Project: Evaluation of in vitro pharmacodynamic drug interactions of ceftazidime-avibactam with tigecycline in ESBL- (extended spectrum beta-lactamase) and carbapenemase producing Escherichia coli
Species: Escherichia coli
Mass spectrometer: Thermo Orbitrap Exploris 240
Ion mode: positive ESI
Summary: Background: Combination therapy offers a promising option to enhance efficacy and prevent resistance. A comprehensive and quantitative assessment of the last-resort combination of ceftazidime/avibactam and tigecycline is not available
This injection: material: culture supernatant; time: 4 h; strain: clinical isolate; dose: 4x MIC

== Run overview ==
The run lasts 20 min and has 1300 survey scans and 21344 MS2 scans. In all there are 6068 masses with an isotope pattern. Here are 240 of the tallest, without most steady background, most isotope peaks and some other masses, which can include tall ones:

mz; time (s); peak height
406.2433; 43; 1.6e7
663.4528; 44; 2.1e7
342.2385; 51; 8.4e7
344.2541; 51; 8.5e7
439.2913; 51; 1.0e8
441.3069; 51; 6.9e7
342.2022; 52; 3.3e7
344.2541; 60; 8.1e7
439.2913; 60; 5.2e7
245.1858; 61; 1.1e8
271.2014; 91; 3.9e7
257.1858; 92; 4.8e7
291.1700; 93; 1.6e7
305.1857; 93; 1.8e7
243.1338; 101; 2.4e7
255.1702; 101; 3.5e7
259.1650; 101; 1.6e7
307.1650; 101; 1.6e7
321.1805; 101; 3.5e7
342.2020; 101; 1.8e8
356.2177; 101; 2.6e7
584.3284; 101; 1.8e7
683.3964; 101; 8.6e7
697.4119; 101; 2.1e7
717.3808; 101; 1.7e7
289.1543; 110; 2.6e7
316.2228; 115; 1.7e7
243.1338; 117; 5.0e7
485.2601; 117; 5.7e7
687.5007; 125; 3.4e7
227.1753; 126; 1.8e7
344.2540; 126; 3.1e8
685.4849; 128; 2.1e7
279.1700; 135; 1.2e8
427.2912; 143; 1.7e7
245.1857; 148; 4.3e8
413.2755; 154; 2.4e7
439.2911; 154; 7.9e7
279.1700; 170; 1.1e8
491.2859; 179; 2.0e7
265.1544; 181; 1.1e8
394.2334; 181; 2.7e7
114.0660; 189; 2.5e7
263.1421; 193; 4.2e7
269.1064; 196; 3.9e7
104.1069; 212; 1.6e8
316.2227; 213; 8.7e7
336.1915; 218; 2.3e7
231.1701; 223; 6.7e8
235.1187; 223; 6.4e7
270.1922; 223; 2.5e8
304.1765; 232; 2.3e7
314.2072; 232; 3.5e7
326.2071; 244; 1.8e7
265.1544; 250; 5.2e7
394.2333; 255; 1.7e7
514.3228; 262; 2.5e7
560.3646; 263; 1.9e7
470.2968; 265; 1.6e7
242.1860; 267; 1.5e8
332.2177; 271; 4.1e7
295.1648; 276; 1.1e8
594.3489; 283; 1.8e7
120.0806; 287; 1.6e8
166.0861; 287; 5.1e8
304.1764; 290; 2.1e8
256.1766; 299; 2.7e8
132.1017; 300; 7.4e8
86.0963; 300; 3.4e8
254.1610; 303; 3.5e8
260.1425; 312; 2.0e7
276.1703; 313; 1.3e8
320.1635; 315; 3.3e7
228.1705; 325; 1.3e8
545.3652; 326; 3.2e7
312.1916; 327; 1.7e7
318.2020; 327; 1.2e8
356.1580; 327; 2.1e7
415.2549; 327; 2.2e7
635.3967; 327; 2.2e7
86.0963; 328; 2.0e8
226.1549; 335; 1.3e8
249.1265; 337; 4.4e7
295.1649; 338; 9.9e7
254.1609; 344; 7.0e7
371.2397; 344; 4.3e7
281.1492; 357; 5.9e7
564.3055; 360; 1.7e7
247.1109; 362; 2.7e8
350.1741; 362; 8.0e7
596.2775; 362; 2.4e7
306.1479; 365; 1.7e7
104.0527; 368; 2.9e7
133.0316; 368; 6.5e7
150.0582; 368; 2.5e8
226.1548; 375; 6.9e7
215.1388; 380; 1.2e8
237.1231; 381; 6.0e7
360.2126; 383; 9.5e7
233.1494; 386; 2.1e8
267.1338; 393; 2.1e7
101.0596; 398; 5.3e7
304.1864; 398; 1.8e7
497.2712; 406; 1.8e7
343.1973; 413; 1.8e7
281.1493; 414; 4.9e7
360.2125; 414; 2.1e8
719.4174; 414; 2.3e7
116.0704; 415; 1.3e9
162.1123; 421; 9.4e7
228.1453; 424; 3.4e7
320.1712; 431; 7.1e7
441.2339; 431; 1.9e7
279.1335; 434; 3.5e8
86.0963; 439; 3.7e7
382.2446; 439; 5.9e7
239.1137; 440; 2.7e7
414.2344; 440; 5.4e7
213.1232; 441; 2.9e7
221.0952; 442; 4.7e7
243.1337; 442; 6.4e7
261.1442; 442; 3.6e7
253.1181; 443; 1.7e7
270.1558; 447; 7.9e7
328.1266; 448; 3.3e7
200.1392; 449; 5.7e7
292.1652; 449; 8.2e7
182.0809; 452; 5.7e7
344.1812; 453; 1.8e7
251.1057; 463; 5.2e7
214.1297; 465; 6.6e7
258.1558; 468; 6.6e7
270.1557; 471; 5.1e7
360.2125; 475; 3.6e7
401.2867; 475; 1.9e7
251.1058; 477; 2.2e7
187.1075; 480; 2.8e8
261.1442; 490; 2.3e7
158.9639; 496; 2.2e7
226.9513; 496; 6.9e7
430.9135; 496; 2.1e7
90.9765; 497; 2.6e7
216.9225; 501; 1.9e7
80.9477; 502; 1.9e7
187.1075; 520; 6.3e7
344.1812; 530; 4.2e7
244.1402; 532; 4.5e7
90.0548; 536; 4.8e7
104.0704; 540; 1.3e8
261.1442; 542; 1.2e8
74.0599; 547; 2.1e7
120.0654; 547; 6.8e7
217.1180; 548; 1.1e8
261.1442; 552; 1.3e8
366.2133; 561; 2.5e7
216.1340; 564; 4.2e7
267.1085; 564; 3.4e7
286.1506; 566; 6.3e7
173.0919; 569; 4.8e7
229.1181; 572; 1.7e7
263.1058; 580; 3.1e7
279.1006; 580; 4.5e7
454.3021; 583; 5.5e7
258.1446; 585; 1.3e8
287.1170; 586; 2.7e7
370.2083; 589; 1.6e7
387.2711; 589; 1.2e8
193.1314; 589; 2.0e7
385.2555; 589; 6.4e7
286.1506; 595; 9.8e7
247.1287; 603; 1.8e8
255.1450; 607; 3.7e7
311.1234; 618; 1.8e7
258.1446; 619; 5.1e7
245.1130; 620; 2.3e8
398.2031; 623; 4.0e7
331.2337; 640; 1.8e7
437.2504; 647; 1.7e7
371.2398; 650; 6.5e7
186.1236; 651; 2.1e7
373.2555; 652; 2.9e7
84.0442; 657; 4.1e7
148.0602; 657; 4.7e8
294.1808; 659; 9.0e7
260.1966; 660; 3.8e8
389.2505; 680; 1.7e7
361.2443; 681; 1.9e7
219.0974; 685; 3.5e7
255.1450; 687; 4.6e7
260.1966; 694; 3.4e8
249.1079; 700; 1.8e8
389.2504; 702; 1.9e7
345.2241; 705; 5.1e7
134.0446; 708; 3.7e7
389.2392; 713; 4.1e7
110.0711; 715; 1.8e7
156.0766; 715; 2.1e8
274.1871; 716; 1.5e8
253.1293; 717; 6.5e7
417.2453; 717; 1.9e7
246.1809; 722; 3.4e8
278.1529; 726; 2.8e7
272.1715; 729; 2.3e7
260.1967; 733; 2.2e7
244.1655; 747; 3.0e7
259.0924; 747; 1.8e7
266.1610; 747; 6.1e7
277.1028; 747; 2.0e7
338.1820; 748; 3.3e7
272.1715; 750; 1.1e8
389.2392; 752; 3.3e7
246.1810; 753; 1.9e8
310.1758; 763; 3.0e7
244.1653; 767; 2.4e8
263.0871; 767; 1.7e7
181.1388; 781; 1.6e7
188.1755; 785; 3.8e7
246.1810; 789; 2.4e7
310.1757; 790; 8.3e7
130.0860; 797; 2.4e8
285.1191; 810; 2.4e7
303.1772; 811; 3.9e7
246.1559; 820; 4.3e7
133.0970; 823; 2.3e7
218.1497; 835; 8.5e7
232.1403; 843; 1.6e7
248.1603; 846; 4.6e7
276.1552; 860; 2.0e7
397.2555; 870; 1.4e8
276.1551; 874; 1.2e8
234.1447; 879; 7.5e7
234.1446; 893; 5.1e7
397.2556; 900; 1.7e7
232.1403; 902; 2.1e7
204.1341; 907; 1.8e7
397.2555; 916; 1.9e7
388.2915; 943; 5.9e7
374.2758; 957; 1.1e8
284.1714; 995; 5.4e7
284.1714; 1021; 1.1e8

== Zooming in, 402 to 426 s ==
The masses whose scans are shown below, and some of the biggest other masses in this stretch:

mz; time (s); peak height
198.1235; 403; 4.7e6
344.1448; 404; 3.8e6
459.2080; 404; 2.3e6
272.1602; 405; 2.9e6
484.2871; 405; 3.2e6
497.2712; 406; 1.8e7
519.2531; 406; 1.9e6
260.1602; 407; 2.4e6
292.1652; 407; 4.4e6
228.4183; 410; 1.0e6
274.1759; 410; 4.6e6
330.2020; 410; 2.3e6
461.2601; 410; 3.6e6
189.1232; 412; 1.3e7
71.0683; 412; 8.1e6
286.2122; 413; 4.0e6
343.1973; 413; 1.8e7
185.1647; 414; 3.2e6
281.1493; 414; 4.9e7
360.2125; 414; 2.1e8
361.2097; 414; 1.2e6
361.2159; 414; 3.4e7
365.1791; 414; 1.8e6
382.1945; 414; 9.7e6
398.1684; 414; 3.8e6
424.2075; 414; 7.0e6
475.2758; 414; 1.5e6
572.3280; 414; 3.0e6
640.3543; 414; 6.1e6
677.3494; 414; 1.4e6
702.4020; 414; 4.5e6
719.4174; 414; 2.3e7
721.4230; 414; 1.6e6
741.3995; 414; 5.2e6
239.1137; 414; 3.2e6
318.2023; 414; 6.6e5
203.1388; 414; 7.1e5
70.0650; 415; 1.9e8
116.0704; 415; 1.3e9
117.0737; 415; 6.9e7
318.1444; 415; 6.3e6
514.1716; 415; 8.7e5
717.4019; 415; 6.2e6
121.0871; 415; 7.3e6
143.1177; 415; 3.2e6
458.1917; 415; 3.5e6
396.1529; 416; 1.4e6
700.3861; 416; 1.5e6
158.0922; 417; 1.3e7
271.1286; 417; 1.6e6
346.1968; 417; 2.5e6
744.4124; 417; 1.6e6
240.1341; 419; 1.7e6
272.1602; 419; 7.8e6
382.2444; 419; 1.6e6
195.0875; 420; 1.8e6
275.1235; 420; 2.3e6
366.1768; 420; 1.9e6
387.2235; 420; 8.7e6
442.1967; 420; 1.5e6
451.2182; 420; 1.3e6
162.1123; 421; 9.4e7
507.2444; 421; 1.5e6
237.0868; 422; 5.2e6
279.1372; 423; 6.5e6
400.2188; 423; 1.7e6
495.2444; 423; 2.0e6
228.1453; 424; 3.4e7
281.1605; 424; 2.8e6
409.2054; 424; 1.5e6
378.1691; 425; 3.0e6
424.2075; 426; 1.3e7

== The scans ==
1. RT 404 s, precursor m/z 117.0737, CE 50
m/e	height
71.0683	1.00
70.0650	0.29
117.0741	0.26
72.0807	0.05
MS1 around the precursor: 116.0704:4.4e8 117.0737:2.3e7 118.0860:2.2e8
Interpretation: Ion formula C5H10NO2+; adduct and structure open. The selected precursor is its M+1 isotope peak.

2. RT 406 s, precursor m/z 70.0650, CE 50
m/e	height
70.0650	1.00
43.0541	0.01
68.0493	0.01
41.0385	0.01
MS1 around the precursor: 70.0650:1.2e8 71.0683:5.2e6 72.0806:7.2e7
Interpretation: Ion formula C4H8N+; adduct and structure open.
Annotated peaks:
  41.0385 C3H5+ (loss of CH3N)
  43.0541 C3H7+ (loss of HCN)
  70.0650 C4H8N+ (precursor)

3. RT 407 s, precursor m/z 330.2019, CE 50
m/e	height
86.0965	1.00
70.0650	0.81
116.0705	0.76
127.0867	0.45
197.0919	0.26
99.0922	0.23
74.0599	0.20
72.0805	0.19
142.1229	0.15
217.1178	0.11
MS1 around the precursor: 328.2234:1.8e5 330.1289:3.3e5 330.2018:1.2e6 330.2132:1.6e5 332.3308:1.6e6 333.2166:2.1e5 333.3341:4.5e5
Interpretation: Tentatively Ile-Thr-Pro, CCC(C)C(N)C(=O)NC(C(=O)N1CCCC1C(=O)O)C(C)O or a related isomer (C15H27N3O5, [M+H]+). Class: Carboxylic acids and derivatives.
Annotated peaks:
  70.0650 C4H8N+
  72.0805 C4H10N+
  74.0599 C3H8NO+
  86.0965 C5H12N+
  99.0922 C5H11N2+
  116.0705 C5H10NO2+
  127.0867 C6H11N2O+
  142.1229 C8H16NO+
  197.0919 C9H13N2O3+
  217.1178 C9H17N2O4+
Structure candidates for C15H27N3O5 [M+H]+, most likely first:
  Ile-Thr-Pro, CCC(C)C(N)C(=O)NC(C(=O)N1CCCC1C(=O)O)C(C)O (0.15)
  Leu-Thr-Pro, CC(C)CC(N)C(=O)NC(C(=O)N1CCCC1C(=O)O)C(C)O (0.05)
  none of these (0.80)

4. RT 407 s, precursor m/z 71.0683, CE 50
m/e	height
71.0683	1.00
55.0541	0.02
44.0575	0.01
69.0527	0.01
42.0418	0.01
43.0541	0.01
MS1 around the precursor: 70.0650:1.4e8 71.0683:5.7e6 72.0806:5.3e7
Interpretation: Ion formula C4H8N+; adduct and structure open. The selected precursor is its M+1 isotope peak.

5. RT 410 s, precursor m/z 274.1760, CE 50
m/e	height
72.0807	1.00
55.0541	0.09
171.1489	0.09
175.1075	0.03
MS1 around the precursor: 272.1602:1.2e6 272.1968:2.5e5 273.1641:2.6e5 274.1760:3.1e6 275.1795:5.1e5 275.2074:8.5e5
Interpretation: Tentatively Val-Val-Gly, CC(C)C(N)C(=O)NC(C(=O)NCC(=O)O)C(C)C or a related isomer (C12H23N3O4, [M+H]+).
Annotated peaks:
  55.0541 C4H7+
  72.0807 C4H10N+
  171.1489 C9H19N2O+

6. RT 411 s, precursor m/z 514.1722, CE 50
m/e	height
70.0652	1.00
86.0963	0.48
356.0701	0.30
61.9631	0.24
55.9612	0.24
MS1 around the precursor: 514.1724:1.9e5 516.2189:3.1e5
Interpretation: Low-mass fragments fit 86.0963 C5H12N+, 70.0652 C4H8N+.

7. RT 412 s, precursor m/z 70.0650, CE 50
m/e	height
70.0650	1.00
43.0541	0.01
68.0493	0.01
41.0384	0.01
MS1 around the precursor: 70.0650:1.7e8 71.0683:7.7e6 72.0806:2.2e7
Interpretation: Ion formula C4H8N+; adduct and structure open.
Annotated peaks:
  41.0384 C3H5+ (loss of CH3N)
  43.0541 C3H7+ (loss of HCN)
  70.0650 C4H8N+ (precursor)

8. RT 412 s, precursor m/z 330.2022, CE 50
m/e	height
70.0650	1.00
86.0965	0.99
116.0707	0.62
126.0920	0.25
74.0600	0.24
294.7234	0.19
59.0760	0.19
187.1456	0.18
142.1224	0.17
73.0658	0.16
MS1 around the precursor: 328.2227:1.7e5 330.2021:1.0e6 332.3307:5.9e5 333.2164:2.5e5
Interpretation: Likely formula C15H27N3O5 ([M+H]+, ion C15H28N3O5+).
Annotated peaks:
  70.0650 C4H8N+
  74.0600 C3H8NO+
  86.0965 C5H12N+
  116.0707 C5H10NO2+
  126.0920 C7H12NO+
  142.1224 C8H16NO+
Structure candidates for C15H27N3O5 [M+H]+, most likely first:
  Ile-Thr-Pro, CCC(C)C(N)C(=O)NC(C(=O)N1CCCC1C(=O)O)C(C)O (0.49)
  none of these (0.51)

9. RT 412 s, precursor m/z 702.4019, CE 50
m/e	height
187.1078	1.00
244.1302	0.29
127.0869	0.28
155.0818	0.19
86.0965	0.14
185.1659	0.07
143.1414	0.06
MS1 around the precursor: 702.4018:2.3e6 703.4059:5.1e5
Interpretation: Low-mass fragments fit 155.0818 C7H11N2O2+, 127.0869 C6H11N2O+, 86.0965 C5H12N+. Formula candidates: C40H53FN5O5+, score 0.22.

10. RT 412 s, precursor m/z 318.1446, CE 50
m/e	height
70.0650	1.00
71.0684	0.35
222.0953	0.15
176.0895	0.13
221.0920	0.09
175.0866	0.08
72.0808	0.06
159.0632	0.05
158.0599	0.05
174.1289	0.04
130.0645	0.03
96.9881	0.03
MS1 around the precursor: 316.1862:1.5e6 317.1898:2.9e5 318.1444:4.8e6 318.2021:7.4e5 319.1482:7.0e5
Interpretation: Likely formula C16H19N3O4 ([M+H]+, ion C16H20N3O4+). Class: Carboxylic acids and derivatives.
Annotated peaks:
  70.0650 C4H8N+
  72.0808 C4H10N+
  158.0599 C10H8NO+
  175.0866 C10H11N2O+
  221.0920 C11H13N2O3+ (loss of C5H7NO)
Structure candidates for C16H19N3O4 [M+H]+, most likely first:
  O=C(O)C(Cc1c[nH]c2ccc(O)cc12)NC(=O)C1CCCN1 (in silico) (0.08)
  O=C(O)C(CC1C(=O)Nc2ccccc21)NC(=O)C1CCCN1 (in silico) (0.07)
  none of these (0.85)

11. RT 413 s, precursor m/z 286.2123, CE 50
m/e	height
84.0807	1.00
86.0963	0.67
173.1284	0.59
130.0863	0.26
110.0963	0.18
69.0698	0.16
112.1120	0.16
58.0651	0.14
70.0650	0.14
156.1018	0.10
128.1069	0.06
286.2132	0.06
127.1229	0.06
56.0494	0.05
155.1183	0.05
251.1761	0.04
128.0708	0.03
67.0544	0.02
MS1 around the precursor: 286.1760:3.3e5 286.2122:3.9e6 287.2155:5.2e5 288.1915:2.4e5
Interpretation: Tentative composition C14H28N3O3+. Class: Carboxylic acids and derivatives.
Annotated peaks:
  56.0494 C3H6N+
  58.0651 C3H8N+
  69.0698 C5H9+
  70.0650 C4H8N+
  84.0807 C5H10N+
  86.0963 C5H12N+
  110.0963 C7H12N+
  112.1120 C7H14N+
  127.1229 C7H15N2+
  128.1069 C7H14NO+
  130.0863 C6H12NO2+
  155.1183 C8H15N2O+
  156.1018 C8H14NO2+
  173.1284 C8H17N2O2+
  251.1761 C14H23N2O2+ (loss of H2O + NH3)
  286.2132 C14H28N3O3+ (precursor)

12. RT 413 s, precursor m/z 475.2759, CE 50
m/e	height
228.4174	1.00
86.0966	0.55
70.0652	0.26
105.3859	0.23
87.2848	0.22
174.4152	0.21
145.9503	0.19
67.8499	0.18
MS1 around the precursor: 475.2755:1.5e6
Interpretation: Tentative composition C21H39N4O8+. This scan alone may not settle the call. Some main peaks are unassigned, so the spectrum may be mixed.

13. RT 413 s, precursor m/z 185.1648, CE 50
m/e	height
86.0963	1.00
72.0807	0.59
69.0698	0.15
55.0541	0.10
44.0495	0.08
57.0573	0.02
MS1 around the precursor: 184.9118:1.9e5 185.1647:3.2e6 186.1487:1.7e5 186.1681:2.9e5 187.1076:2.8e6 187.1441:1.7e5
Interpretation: Ion formula C10H21N2O+; adduct and structure open. Class: Carboxylic acids and derivatives.
Annotated peaks:
  44.0495 C2H6N+
  55.0541 C4H7+
  69.0698 C5H9+
  72.0807 C4H10N+
  86.0963 C5H12N+ (loss of C5H9NO)

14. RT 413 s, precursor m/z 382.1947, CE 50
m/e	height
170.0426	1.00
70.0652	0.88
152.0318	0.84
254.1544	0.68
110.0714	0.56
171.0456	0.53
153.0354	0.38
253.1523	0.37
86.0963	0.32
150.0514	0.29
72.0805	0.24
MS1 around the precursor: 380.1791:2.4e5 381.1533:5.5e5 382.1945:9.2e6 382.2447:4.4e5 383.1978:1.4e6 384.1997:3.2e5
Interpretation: Likely formula C16H29N3O6 ([M+Na]+, ion C16H29N3NaO6+).
Annotated peaks:
  70.0652 C4H8N+
  72.0805 C4H10N+
  86.0963 C5H12N+
  110.0714 C5H8N3+
  150.0514 C3H8N3O4+
  152.0318 C5H7NNaO3+
  170.0426 C5H9NNaO4+
  253.1523 C11H22N2NaO3+

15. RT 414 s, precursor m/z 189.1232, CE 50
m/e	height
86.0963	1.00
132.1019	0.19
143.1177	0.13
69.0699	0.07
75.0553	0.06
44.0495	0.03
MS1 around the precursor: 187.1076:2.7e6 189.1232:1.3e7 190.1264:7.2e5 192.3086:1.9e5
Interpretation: Likely formula C8H16N2O3 ([M+H]+, ion C8H17N2O3+). Class: Carboxylic acids and derivatives.
Annotated peaks:
  69.0699 C5H9+
  75.0553 C2H7N2O+
  86.0963 C5H12N+
  132.1019 C6H14NO2+ (loss of C2H3NO)
  143.1177 C7H15N2O+ (loss of CH2O2)
Structure candidates for C8H16N2O3 [M+H]+, most likely first:
  Gly-Ile, CCC(C)C(NC(=O)CN)C(=O)O (0.16)
  Gly-Leu, CC(C)CC(NC(=O)CN)C(=O)O (0.12)
  none of these (0.72)

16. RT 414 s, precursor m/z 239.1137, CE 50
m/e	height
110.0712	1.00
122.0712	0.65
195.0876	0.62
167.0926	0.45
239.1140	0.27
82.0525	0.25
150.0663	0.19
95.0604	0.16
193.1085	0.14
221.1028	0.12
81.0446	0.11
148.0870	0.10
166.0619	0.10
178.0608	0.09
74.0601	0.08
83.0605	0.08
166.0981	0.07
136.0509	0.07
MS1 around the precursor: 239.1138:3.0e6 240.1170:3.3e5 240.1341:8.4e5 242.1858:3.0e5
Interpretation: Likely formula C10H14N4O3 ([M+H]+, ion C10H15N4O3+). Class: Carboxylic acids and derivatives.
Annotated peaks:
  74.0601 C3H8NO+
  81.0446 C4H5N2+
  83.0605 C4H7N2+
  95.0604 C5H7N2+
  110.0712 C5H8N3+
  122.0712 C6H8N3+
  136.0509 C6H6N3O+
  148.0870 C8H10N3+ (loss of C2H5NO3)
  150.0663 C7H8N3O+ (loss of C3H7NO2)
  166.0619 C7H8N3O2+ (loss of C3H7NO)
  166.0981 C8H12N3O+ (loss of C2H3NO2)
  167.0926 C7H11N4O+ (loss of C3H4O2)
  178.0608 C8H8N3O2+ (loss of C2H7NO)
  193.1085 C9H13N4O+ (loss of CH2O2)
  195.0876 C8H11N4O2+ (loss of C2H4O)
  221.1028 C10H13N4O2+ (loss of H2O)
  239.1140 C10H15N4O3+ (precursor)
Structure candidates, most likely first:
  CC(O)C1NC(=O)C(Cc2cnc[nH]2)NC1=O as [M+H]+ (in silico) (0.13)
  Thr-His, CC(O)C(N)C(=O)NC(Cc1cnc[nH]1)C(=O)O as [M+H-H2O]+ (0.10)
  none of these (0.77)

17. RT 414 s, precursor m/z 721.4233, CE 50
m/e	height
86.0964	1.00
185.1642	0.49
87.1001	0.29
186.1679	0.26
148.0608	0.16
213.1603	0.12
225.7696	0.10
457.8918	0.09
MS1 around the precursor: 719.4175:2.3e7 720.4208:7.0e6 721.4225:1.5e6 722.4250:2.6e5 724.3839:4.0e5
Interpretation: Low-mass fragments fit 148.0608 C5H10NO4+, 86.0964 C5H12N+.

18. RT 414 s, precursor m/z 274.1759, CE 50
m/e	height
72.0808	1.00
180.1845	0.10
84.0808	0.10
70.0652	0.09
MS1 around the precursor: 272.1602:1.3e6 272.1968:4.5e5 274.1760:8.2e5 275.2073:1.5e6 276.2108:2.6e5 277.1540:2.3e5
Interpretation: Likely formula C12H23N3O4 ([M+H]+, ion C12H24N3O4+).
Annotated peaks:
  70.0652 C4H8N+
  72.0808 C4H10N+
  84.0808 C5H10N+

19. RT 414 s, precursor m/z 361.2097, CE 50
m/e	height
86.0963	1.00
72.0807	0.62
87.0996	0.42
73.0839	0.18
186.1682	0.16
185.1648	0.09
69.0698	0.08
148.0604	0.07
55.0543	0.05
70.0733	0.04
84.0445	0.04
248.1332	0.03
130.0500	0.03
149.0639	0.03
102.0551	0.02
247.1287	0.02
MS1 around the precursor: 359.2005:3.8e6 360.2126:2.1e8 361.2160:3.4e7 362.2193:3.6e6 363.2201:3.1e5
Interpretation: Low-mass fragments fit 148.0604 C5H10NO4+, 86.0963 C5H12N+, 72.0807 C4H10N+, 69.0698 C5H9+. The spectrum may be mixed.

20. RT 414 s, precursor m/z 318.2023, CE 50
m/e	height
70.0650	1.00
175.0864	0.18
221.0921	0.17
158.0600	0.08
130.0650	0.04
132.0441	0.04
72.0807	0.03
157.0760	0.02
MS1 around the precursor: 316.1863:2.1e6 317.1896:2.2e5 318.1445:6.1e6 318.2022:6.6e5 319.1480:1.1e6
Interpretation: Formula candidates: C14H28N3O5+, score 0.53. Top candidate: [M+H]+ of C14H27N3O5. If C14H28N3O5+: peaks explained: 158.0600 C10H8NO+, 130.0650 C9H8N+, 70.0650 C4H8N+. The spectrum may be mixed.

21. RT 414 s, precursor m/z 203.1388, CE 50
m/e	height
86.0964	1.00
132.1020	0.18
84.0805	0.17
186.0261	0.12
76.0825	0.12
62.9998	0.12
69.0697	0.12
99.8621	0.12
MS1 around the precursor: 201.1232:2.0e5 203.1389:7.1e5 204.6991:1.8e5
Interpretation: Likely formula C9H18N2O3 ([M+H]+, ion C9H19N2O3+). Class: Carboxylic acids and derivatives.
Annotated peaks:
  69.0697 C5H9+
  84.0805 C5H10N+
  86.0964 C5H12N+
  132.1020 C6H14NO2+ (loss of C3H5NO)
Structure candidates for C9H18N2O3 [M+H]+, most likely first:
  Ala-Ile, CCC(C)C(NC(=O)C(C)N)C(=O)O (0.23)
  Ala-Leu, CC(C)CC(NC(=O)C(C)N)C(=O)O (0.04)
  none of these (0.73)

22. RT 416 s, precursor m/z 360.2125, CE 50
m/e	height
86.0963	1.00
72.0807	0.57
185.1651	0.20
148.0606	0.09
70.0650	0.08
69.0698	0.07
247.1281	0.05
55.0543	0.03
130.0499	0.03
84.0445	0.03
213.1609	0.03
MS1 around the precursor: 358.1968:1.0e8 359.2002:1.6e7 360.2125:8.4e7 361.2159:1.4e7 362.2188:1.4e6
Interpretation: Elutes with scan 14, and together they fit one molecule, C16H29N3O6, as [M+Na]+ there and [M+H]+ here. Tentatively Ile-Val-Glu, CCC(C)C(N)C(=O)NC(C(=O)NC(CCC(=O)O)C(=O)O)C(C)C or a related isomer (C16H29N3O6, [M+H]+).
Annotated peaks:
  69.0698 C5H9+
  70.0650 C4H8N+
  72.0807 C4H10N+
  86.0963 C5H12N+
  148.0606 C5H10NO4+
  185.1651 C10H21N2O+
  247.1281 C10H19N2O5+
Structure candidates for C16H29N3O6 [M+H]+, most likely first:
  Ile-Val-Glu, CCC(C)C(N)C(=O)NC(C(=O)NC(CCC(=O)O)C(=O)O)C(C)C (0.42)
  Leu-Val-Glu, CC(C)CC(N)C(=O)NC(C(=O)NC(CCC(=O)O)C(=O)O)C(C)C (0.06)
  Val-Ile-Glu, CCC(C)C(NC(=O)C(N)C(C)C)C(=O)NC(CCC(=O)O)C(=O)O (0.04)
  none of these (0.48)

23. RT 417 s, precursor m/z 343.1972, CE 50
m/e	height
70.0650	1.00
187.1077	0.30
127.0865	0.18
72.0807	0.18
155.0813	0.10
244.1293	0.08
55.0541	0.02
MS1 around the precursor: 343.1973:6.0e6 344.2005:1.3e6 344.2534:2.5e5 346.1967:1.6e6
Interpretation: Likely formula C15H26N4O5 ([M+H]+, ion C15H27N4O5+). Class: Polypeptides.
Annotated peaks:
  70.0650 C4H8N+
  72.0807 C4H10N+
  127.0865 C6H11N2O+
  155.0813 C7H11N2O2+
  187.1077 C8H15N2O3+
  244.1293 C10H18N3O4+ (loss of C5H9NO)
Structure candidates for C15H26N4O5 [M+H]+, most likely first:
  CC(NC(=O)C1CCCN1C(=O)CNC(=O)C(N)C(C)C)C(=O)O (in silico) (0.23)
  none of these (0.77)

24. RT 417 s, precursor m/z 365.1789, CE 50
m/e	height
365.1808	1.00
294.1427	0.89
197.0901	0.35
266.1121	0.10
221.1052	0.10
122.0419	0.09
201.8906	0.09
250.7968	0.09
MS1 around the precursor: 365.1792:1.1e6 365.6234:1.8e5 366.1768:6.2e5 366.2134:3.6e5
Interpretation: Elutes with scan 23, and together they fit one molecule, C15H26N4O5, as [M+H]+ there and [M+Na]+ here. So this ion is probably C15H26N4NaO5+.
Annotated peaks:
  197.0901 C7H14N2NaO3+
  294.1427 C12H21N3NaO4+ (loss of C3H5NO)
  365.1808 C15H26N4NaO5+ (precursor)
Structure candidates for C15H26N4O5 [M+Na]+, most likely first:
  CC(NC(=O)C1CCCN1C(=O)CNC(=O)C(N)C(C)C)C(=O)O (in silico) (0.22)
  none of these (0.78)

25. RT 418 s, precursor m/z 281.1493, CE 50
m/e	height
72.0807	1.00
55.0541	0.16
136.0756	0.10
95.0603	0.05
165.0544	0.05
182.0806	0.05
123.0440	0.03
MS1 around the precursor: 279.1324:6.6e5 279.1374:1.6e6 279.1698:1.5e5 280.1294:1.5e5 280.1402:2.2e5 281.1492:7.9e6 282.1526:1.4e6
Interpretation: Val-Tyr, C14H20N2O4, [M+H]+, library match (level 2). SMILES CC(C)C(N)C(=O)NC(Cc1ccc(O)cc1)C(=O)O.
Annotated peaks:
  55.0541 C4H7+
  72.0807 C4H10N+ valine immonium
  123.0440 C7H7O2+
  136.0756 C8H10NO+ tyrosine immonium
  165.0544 C9H9O3+
  182.0806 C9H12NO3+ (loss of C5H9NO)

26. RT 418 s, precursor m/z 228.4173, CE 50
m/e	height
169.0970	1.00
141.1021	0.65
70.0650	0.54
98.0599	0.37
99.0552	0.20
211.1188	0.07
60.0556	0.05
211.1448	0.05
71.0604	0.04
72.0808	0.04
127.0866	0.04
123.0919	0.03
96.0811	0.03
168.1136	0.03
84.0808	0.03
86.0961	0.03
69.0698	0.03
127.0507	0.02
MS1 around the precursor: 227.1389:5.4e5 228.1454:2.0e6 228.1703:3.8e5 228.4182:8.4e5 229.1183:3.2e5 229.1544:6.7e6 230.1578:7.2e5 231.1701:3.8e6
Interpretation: No confident match or formula. The spectrum may be mixed.

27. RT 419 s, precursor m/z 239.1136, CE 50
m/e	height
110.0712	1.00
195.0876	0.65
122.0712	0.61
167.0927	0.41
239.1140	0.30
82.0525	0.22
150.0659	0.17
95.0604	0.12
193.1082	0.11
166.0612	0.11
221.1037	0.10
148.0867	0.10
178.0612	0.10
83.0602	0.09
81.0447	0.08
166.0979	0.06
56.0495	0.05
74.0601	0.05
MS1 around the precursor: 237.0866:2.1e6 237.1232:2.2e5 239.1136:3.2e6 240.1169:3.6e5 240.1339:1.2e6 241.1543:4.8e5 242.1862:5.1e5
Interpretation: Likely formula C10H14N4O3 ([M+H]+, ion C10H15N4O3+). Class: Carboxylic acids and derivatives.
Annotated peaks:
  56.0495 C3H6N+
  74.0601 C3H8NO+
  81.0447 C4H5N2+
  83.0602 C4H7N2+
  95.0604 C5H7N2+
  110.0712 C5H8N3+
  122.0712 C6H8N3+
  148.0867 C8H10N3+ (loss of C2H5NO3)
  150.0659 C7H8N3O+ (loss of C3H7NO2)
  166.0612 C7H8N3O2+ (loss of C3H7NO)
  166.0979 C8H12N3O+ (loss of C2H3NO2)
  167.0927 C7H11N4O+ (loss of C3H4O2)
  178.0612 C8H8N3O2+ (loss of C2H7NO)
  193.1082 C9H13N4O+ (loss of CH2O2)
  195.0876 C8H11N4O2+ (loss of C2H4O)
  221.1037 C10H13N4O2+ (loss of H2O)
  239.1140 C10H15N4O3+ (precursor)
Structure candidates, most likely first:
  CC(O)C1NC(=O)C(Cc2cnc[nH]2)NC1=O as [M+H]+ (in silico) (0.13)
  Thr-His, CC(O)C(N)C(=O)NC(Cc1cnc[nH]1)C(=O)O as [M+H-H2O]+ (0.10)
  none of these (0.77)

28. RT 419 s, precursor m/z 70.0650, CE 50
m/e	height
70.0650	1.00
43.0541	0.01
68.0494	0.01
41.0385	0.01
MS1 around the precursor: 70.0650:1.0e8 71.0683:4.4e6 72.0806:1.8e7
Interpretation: Ion formula C4H8N+; adduct and structure open.
Annotated peaks:
  41.0385 C3H5+ (loss of CH3N)
  43.0541 C3H7+ (loss of HCN)
  70.0650 C4H8N+ (precursor)

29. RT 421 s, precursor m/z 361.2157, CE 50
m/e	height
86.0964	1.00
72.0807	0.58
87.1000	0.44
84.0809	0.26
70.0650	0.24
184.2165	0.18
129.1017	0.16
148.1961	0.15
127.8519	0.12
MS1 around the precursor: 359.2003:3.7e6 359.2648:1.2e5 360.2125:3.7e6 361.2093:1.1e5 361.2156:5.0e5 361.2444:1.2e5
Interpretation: Tentative composition C16H30N3O6+. The selected precursor is its M+1 isotope peak.

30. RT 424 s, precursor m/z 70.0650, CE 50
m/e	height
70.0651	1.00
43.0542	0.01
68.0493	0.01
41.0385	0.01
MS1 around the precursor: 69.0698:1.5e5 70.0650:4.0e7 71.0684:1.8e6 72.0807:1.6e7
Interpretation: Ion formula C4H8N+; adduct and structure open.
Annotated peaks:
  41.0385 C3H5+ (loss of CH3N)
  43.0542 C3H7+ (loss of HCN)
  70.0651 C4H8N+ (precursor)

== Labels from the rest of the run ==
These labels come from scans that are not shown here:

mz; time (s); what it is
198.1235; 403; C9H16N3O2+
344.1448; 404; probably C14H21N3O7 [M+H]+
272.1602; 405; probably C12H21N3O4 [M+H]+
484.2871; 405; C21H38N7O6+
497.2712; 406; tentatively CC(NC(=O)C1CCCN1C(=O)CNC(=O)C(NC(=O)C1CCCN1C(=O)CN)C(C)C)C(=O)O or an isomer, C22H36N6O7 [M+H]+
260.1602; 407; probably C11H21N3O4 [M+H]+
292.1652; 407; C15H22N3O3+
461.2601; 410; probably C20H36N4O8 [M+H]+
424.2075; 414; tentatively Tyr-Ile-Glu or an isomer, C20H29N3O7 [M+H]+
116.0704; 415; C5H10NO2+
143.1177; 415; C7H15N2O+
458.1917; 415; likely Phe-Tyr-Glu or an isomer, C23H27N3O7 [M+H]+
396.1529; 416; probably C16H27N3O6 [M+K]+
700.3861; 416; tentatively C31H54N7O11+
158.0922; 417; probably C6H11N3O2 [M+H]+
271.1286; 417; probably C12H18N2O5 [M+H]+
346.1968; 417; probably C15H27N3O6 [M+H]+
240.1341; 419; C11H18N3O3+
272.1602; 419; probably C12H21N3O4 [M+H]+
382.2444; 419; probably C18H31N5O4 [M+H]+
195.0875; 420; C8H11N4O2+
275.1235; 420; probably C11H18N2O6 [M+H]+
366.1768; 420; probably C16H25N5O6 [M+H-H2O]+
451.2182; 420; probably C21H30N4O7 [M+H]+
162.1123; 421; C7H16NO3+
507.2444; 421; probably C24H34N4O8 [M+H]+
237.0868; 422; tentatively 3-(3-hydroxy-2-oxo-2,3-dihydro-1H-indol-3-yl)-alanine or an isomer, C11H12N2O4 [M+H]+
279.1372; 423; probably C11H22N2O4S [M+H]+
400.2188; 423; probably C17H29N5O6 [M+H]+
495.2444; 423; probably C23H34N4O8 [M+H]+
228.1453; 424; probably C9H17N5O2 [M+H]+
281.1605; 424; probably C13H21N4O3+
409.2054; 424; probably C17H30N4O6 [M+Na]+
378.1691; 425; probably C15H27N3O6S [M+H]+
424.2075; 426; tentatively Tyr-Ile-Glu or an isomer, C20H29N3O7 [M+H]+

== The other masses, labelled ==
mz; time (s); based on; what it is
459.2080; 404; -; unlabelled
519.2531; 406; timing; probably [M+Na]+ of the molecule that gives 497.2712 (C22H36N6O7)
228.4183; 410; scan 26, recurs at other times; unlabelled (perhaps background, or a peak's tail)
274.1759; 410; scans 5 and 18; tentatively Val-Val-Gly or an isomer, C12H23N3O4 [M+H]+
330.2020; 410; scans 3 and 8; tentatively Ile-Thr-Pro or an isomer, C15H27N3O5 [M+H]+
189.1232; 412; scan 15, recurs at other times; probably C8H16N2O3 [M+H]+ (perhaps background, or a peak's tail)
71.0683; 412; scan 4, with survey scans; probably an isotope peak of 70.0650
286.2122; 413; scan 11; tentatively C14H28N3O3+
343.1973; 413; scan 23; probably C15H26N4O5 [M+H]+
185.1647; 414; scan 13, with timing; C10H21N2O+, probably an in-source fragment of the molecule that gives 360.2125 (tentatively Ile-Val-Glu or an isomer)
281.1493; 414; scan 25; putatively Val-Tyr, C14H20N2O4 [M+H]+
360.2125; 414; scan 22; tentatively Ile-Val-Glu or an isomer, C16H29N3O6 [M+H]+
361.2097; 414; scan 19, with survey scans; probably an isotope peak of 360.2125
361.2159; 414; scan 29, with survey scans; probably an isotope peak of 360.2125
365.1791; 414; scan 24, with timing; probably [M+Na]+ of the molecule that gives 343.1973 (C15H26N4O5)
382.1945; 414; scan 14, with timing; probably [M+Na]+ of the molecule that gives 360.2125 (tentatively Ile-Val-Glu or an isomer)
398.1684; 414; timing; probably [M+K]+ of the molecule that gives 360.2125 (tentatively Ile-Val-Glu or an isomer)
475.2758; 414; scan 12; tentatively C21H39N4O8+ (the spectrum may be mixed)
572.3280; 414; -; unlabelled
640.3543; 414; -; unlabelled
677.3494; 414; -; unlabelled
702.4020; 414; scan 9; unlabelled
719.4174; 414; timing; probably [2M+H]+ of the molecule that gives 360.2125 (tentatively Ile-Val-Glu or an isomer)
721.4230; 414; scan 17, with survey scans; probably an isotope peak of 719.4174
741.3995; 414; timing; probably [2M+Na]+ of the molecule that gives 360.2125 (tentatively Ile-Val-Glu or an isomer)
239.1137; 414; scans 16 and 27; probably C10H14N4O3 [M+H]+
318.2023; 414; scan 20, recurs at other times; unlabelled (perhaps background, or a peak's tail)
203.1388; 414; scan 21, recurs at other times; probably C9H18N2O3 [M+H]+ (perhaps background, or a peak's tail)
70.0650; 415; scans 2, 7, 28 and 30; C4H8N+
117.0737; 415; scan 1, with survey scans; probably an isotope peak of 116.0704
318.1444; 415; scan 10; probably C16H19N3O4 [M+H]+
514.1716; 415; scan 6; unlabelled
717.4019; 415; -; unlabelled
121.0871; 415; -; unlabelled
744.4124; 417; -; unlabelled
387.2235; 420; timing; probably [M+H]+ of the molecule that gives 409.2054 (C17H30N4O6)
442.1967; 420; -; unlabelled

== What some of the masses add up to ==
- At 406 s, 2 masses probably come from one molecule, tentatively CC(NC(=O)C1CCCN1C(=O)CNC(=O)C(NC(=O)C1CCCN1C(=O)CN)C(C)C)C(=O)O or an isomer (C22H36N6O7): 497.2712 [M+H]+ and 519.2531 [M+Na]+.
- At 413 s, 2 masses probably come from one molecule, C15H26N4O5: 343.1973 [M+H]+ and 365.1791 [M+Na]+.
- At 414 s, 6 masses probably come from one molecule, tentatively Ile-Val-Glu or an isomer (C16H29N3O6): 360.2125 [M+H]+, 382.1945 [M+Na]+, 398.1684 [M+K]+, 719.4174 [2M+H]+, 741.3995 [2M+Na]+ and 185.1647 fragment.
- At 424 s, 2 masses probably come from one molecule, C17H30N4O6: 409.2054 [M+Na]+ and 387.2235 [M+H]+.